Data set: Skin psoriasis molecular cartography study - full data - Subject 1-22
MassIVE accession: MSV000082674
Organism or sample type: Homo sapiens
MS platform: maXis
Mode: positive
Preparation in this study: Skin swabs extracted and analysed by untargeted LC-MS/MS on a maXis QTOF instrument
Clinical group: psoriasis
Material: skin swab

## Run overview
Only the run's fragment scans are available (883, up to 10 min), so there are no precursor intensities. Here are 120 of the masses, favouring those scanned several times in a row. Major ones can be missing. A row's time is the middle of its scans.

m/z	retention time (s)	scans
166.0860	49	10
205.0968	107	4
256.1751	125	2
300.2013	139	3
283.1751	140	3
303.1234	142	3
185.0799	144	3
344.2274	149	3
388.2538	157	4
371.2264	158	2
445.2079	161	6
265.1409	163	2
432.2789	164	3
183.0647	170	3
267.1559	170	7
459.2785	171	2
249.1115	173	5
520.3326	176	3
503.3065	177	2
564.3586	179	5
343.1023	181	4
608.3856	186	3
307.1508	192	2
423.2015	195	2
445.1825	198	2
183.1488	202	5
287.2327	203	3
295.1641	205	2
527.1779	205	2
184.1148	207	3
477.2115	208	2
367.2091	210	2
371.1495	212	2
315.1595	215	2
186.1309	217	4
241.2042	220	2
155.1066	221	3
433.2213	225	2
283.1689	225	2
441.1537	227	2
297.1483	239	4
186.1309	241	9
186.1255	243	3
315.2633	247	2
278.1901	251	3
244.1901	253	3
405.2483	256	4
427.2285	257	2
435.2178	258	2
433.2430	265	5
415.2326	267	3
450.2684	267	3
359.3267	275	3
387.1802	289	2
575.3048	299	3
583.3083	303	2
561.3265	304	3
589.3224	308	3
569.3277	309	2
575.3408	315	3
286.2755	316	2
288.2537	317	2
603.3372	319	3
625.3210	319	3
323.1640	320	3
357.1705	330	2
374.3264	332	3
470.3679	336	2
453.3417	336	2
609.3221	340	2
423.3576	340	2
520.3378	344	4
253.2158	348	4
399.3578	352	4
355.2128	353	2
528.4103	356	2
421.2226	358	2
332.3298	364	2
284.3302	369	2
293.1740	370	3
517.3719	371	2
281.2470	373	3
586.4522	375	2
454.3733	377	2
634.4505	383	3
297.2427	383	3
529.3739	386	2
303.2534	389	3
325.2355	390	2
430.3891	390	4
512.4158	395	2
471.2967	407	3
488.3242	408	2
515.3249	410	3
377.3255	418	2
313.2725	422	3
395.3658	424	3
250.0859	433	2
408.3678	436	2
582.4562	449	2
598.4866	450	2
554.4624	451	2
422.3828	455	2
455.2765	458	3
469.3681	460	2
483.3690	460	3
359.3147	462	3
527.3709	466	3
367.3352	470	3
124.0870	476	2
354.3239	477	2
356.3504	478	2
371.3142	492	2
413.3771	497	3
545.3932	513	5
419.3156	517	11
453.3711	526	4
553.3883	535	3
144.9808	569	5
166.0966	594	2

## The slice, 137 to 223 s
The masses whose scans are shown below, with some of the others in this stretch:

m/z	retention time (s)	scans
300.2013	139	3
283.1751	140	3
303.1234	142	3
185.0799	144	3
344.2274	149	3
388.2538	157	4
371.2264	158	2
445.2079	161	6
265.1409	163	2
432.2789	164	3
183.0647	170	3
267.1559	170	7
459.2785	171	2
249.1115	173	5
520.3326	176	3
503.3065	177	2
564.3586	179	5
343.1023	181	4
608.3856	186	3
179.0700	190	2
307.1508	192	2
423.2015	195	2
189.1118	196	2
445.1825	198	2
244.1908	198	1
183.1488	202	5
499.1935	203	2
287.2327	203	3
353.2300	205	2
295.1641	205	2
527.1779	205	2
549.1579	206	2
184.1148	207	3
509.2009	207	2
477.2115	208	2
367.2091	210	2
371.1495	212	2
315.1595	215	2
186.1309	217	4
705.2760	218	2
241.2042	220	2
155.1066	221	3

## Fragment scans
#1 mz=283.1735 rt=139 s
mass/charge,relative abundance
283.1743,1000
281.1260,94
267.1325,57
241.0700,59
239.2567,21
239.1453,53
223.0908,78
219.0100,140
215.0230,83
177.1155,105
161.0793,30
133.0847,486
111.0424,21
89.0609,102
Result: [M+H]+ of C12H26O7; a weak lead is Hexaethylene glycol, OCCOCCOCCOCCOCCOCCO or something close to it.

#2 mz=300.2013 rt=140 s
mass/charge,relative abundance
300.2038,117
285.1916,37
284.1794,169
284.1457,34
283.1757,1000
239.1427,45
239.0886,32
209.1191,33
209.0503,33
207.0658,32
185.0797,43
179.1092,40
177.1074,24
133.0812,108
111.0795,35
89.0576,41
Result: Comes out with scan 1, and together they fit one molecule, C12H26O7, as [M+H]+ there and [M+NH4]+ here. So this ion is probably C12H30NO7+.
Fragment ions: 283.1757 C12H27O7+ loss of NH3 | 300.2038 precursor

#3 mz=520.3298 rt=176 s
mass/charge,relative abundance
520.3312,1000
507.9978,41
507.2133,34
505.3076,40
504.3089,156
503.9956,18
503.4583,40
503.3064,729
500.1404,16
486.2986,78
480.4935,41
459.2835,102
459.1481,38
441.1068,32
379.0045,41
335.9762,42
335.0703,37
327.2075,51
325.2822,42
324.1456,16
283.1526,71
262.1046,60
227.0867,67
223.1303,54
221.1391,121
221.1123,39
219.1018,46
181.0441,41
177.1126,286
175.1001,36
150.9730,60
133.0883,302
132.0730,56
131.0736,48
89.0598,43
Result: Composition C22H50NO12+; not identified further. Likely class: Organooxygen compounds.
Fragment ions: 89.0598 C4H9O2+ | 177.1126 C8H17O4+ | 219.1018 C13H15O3+ | 221.1391 C10H21O5+ | 283.1526 C15H23O5+ | 503.3064 C22H47O12+ loss of NH3 | 520.3312 precursor

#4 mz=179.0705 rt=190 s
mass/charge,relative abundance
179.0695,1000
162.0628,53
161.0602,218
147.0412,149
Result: Ion C10H11O3+, likely [M+H]+ of C10H10O3; structure open.
Candidates for C10H10O3 [M+H]+, with the chance of each: Coniferyl aldehyde, COc1cc(C=CC=O)ccc1O (0.30) | 3-(3-hydroxy-4-methoxyphenyl)prop-2-enal, COc1ccc(C=CC=O)cc1O (0.04) | 4-methoxy-1-oxaspiro[4.5]deca-3,6,9-trien-8-one, COC1=CCOC12C=CC(=O)C=C2 (0.03) | something else (0.63)
Fragment ions: 161.0602 C10H9O2+ loss of H2O | 179.0695 precursor

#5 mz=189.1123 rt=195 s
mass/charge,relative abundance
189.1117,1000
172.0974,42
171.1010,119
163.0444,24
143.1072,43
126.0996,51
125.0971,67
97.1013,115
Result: Tentative: Azelaic acid (C9H16O4, [M+H]+), O=C(O)CCCCCCCC(=O)O, or a close isomer. Shorthand FA 9:1;O2. Compound class: Lipids and lipid-like molecules / Fatty Acyls.
Fragment ions: 97.1013 C7H13+ loss of C2H4O4 | 125.0971 C8H13O+ loss of CH2O2 + H2O | 143.1072 C8H15O2+ loss of CH2O2 | 171.1010 C9H15O3+ loss of H2O | 189.1117 precursor

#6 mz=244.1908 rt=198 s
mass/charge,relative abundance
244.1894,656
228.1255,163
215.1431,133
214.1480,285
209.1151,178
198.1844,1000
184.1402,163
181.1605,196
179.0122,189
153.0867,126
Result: Best ion formula, uncertain: C13H26NO3+.

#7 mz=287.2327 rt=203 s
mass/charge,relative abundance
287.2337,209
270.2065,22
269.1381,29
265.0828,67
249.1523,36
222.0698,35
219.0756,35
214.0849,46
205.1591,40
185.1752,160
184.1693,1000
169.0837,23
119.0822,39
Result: Composition C15H31N2O3+; not identified further. A better scan would help confirm this.
Candidates for C15H30N2O3 [M+H]+, with the chance of each: carboxymethyl-dimethyl-[3-(octanoylamino)propyl]azanium, CCCCCCCC(=O)NCCC[N+](C)(C)CC(=O)[O-] (0.19) | something else (0.81)
Fragment ions: 184.1693 C11H22NO+ | 205.1591 C14H21O+ | 287.2337 precursor

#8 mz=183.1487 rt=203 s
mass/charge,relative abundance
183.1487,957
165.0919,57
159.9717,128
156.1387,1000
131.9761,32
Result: Ion C10H19N2O+, likely [M+H]+ of C10H18N2O; structure open.
Candidates for C10H18N2O [M+H]+, with the chance of each: 2-methyl-2-(oxolan-2-ylmethylamino)butanenitrile, CCC(C)(C#N)NCC1CCCO1 (0.04) | 2-(oxolan-2-ylmethylamino)pentanenitrile, CCCC(C#N)NCC1CCCO1 (0.03) | CN(CC1CCCO1)C(C)(C)C#N (0.03) | something else (0.90)
Fragment ions: 156.1387 C9H18NO+ loss of HCN | 183.1487 precursor

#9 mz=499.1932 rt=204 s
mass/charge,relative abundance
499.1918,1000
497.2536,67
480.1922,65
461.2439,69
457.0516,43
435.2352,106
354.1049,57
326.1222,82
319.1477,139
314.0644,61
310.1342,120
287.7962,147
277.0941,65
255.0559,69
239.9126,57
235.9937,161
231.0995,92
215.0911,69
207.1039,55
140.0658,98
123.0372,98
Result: Composition C25H32NaO9+; not identified further. Another ion of the same compound would help confirm this.

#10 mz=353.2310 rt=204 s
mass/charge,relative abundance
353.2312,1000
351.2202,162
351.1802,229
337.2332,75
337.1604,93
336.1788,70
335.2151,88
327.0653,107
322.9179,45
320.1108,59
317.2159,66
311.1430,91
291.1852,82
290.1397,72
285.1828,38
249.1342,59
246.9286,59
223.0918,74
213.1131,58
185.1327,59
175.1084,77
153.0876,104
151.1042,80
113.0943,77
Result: Best ion formula, uncertain: C20H33O5+. This spectrum alone may not be enough to confirm it.

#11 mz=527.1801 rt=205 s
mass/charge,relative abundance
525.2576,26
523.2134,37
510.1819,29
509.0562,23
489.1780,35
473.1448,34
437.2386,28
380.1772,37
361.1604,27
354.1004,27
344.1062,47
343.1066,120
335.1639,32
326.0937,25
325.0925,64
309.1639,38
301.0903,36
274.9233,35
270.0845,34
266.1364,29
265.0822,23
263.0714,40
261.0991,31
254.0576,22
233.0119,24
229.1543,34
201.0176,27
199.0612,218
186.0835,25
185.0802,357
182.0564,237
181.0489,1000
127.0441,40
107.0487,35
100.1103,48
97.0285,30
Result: Ion C24H31O13+, likely [M+H]+ of C24H30O13; structure open. A better scan would help confirm this.
Candidates for C24H30O13 [M+H]+, with the chance of each: COc1cc(C(=O)OCC2OC(Oc3cc(OC)c(OC)c(OC)c3)C(O)C(O)C2O)cc(OC)c1O (0.10) | COc1cc(OC)c(OC2OC(COC(=O)c3cc(OC)c(O)c(OC)c3)C(O)C(O)C2O)c(OC)c1 (in silico) (0.09) | something else (0.81)
Fragment ions: 181.0489 C9H9O4+ | 182.0564 C9H10O4+• | 185.0802 C9H13O4+ | 199.0612 C9H11O5+ | 325.0925 C15H17O8+

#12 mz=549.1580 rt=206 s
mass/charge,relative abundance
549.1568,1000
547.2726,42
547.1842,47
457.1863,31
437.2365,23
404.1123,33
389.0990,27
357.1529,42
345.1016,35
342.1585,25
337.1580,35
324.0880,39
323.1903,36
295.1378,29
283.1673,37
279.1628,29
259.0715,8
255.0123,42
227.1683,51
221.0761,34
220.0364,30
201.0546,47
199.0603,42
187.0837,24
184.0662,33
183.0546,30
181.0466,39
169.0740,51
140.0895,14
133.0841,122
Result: Elutes with scan 11, and together they fit one molecule, C24H30O13, as [M+H]+ there and [M+Na]+ here. So this ion is probably C24H30NaO13+.

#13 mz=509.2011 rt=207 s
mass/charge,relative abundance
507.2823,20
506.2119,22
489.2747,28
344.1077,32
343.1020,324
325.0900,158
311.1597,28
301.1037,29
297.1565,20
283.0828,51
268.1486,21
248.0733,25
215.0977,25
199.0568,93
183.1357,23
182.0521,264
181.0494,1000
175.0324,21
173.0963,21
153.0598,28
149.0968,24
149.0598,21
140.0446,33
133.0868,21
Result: Ion C25H33O11+, likely [M+H]+ of C25H32O11; structure open. Likely class: Tannins.
Fragment ions: 181.0494 C9H9O4+ | 283.0828 C13H15O7+ | 325.0900 C15H17O8+ | 343.1020 C15H19O9+

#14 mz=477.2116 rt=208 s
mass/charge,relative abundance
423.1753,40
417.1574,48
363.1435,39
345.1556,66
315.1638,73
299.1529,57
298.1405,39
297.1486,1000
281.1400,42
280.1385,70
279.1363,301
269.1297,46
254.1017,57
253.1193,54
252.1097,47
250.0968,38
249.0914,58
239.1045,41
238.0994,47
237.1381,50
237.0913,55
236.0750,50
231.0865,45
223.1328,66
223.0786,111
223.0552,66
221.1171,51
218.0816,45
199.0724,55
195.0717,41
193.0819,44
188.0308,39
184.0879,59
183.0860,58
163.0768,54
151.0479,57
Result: Best ion formula, uncertain: C25H33O9+.
Fragment ions: 183.0860 C6H15O6+ | 221.1171 C13H17O3+ | 223.1328 C13H19O3+ | 231.0865 C10H15O6+ | 237.0913 C16H13O2+ | 249.0914 C17H13O2+ | 279.1363 C19H19O2+ | 297.1486 C19H21O3+ | 345.1556 C16H25O8+

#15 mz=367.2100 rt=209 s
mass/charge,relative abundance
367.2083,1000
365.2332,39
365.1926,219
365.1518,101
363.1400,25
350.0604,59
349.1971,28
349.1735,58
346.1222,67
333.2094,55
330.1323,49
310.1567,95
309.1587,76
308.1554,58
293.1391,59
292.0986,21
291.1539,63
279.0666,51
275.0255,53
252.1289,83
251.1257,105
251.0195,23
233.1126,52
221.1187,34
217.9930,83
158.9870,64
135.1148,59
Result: Best ion formula, uncertain: C18H32NaO6+. A better scan would help confirm this.

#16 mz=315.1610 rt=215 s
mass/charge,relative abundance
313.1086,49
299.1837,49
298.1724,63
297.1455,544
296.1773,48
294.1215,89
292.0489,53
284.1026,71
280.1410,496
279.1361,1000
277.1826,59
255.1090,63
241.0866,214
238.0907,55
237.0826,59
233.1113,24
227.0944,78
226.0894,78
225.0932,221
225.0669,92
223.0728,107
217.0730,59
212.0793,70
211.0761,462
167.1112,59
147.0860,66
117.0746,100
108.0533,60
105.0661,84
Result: Ion C19H23O4+, likely [M+H]+ of C19H22O4; structure open. A better scan would help confirm this.
Fragment ions: 211.0761 C14H11O2+ | 241.0866 C15H13O3+ loss of C4H10O | 279.1361 C19H19O2+ loss of 2 H2O

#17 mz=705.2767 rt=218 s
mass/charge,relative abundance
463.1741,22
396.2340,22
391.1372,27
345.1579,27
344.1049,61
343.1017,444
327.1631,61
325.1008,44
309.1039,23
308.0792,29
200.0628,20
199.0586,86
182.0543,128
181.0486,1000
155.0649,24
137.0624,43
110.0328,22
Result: Composition C35H45O15+; not identified further.
Fragment ions: 181.0486 C9H9O4+ | 199.0586 C9H11O5+ | 327.1631 C13H27O9+ | 343.1017 C15H19O9+

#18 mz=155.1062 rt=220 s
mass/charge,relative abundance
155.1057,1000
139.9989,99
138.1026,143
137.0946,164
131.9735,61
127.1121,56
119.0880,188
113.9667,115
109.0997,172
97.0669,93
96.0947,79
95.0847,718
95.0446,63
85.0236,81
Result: Composition C9H15O2+; not identified further. A better scan would help confirm this.

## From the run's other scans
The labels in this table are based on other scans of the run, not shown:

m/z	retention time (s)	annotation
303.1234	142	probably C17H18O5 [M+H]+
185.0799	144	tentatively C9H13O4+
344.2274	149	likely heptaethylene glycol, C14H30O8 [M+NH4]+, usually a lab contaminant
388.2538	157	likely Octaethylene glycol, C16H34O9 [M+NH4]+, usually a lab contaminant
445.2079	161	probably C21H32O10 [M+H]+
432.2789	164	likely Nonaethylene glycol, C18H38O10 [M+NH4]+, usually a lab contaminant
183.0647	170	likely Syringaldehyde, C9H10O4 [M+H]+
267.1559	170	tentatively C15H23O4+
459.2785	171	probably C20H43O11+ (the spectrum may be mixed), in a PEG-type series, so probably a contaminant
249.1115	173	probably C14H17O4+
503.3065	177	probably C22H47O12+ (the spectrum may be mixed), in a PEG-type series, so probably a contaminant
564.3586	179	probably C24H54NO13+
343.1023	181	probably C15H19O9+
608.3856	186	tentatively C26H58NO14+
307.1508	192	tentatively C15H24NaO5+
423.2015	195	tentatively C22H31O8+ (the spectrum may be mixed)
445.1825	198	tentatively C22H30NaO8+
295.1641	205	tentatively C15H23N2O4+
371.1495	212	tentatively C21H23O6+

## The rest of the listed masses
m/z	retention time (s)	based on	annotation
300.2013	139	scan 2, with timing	probably [M+NH4]+ of the molecule that gives 283.1751 (tentatively Hexaethylene glycol or an isomer), usually a lab contaminant
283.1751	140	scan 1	tentatively Hexaethylene glycol or an isomer, C12H26O7 [M+H]+, usually a lab contaminant
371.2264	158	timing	probably [M+H]+ of the molecule that gives 388.2538 (likely Octaethylene glycol), usually a lab contaminant
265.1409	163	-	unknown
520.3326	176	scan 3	C22H50NO12+
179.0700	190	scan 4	probably C10H10O3 [M+H]+
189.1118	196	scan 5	tentatively Azelaic acid or an isomer, C9H16O4 [M+H]+
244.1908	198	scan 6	tentatively C13H26NO3+
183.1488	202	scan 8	probably C10H18N2O [M+H]+
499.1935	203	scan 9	probably C25H32NaO9+
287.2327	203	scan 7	probably C15H31N2O3+
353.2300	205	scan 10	tentatively C20H33O5+
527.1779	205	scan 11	probably C24H30O13 [M+H]+
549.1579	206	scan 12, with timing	probably [M+Na]+ of the molecule that gives 527.1779 (C24H30O13)
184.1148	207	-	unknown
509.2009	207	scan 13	probably C25H32O11 [M+H]+
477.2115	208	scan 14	tentatively C25H33O9+
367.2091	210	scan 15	tentatively C18H32NaO6+
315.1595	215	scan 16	probably C19H22O4 [M+H]+
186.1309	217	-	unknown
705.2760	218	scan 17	C35H45O15+
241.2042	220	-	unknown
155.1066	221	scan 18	probably C9H15O2+

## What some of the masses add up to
- At 140 s, 2 masses probably come from one molecule, tentatively Hexaethylene glycol or an isomer (C12H26O7), usually a lab contaminant: 283.1751 [M+H]+ and 300.2013 [M+NH4]+.
- At 157 s, 2 masses probably come from one molecule, likely Octaethylene glycol (C16H34O9), usually a lab contaminant: 388.2538 [M+NH4]+ and 371.2264 [M+H]+.
- At 205 s, 2 masses probably come from one molecule, C24H30O13: 527.1779 [M+H]+ and 549.1579 [M+Na]+.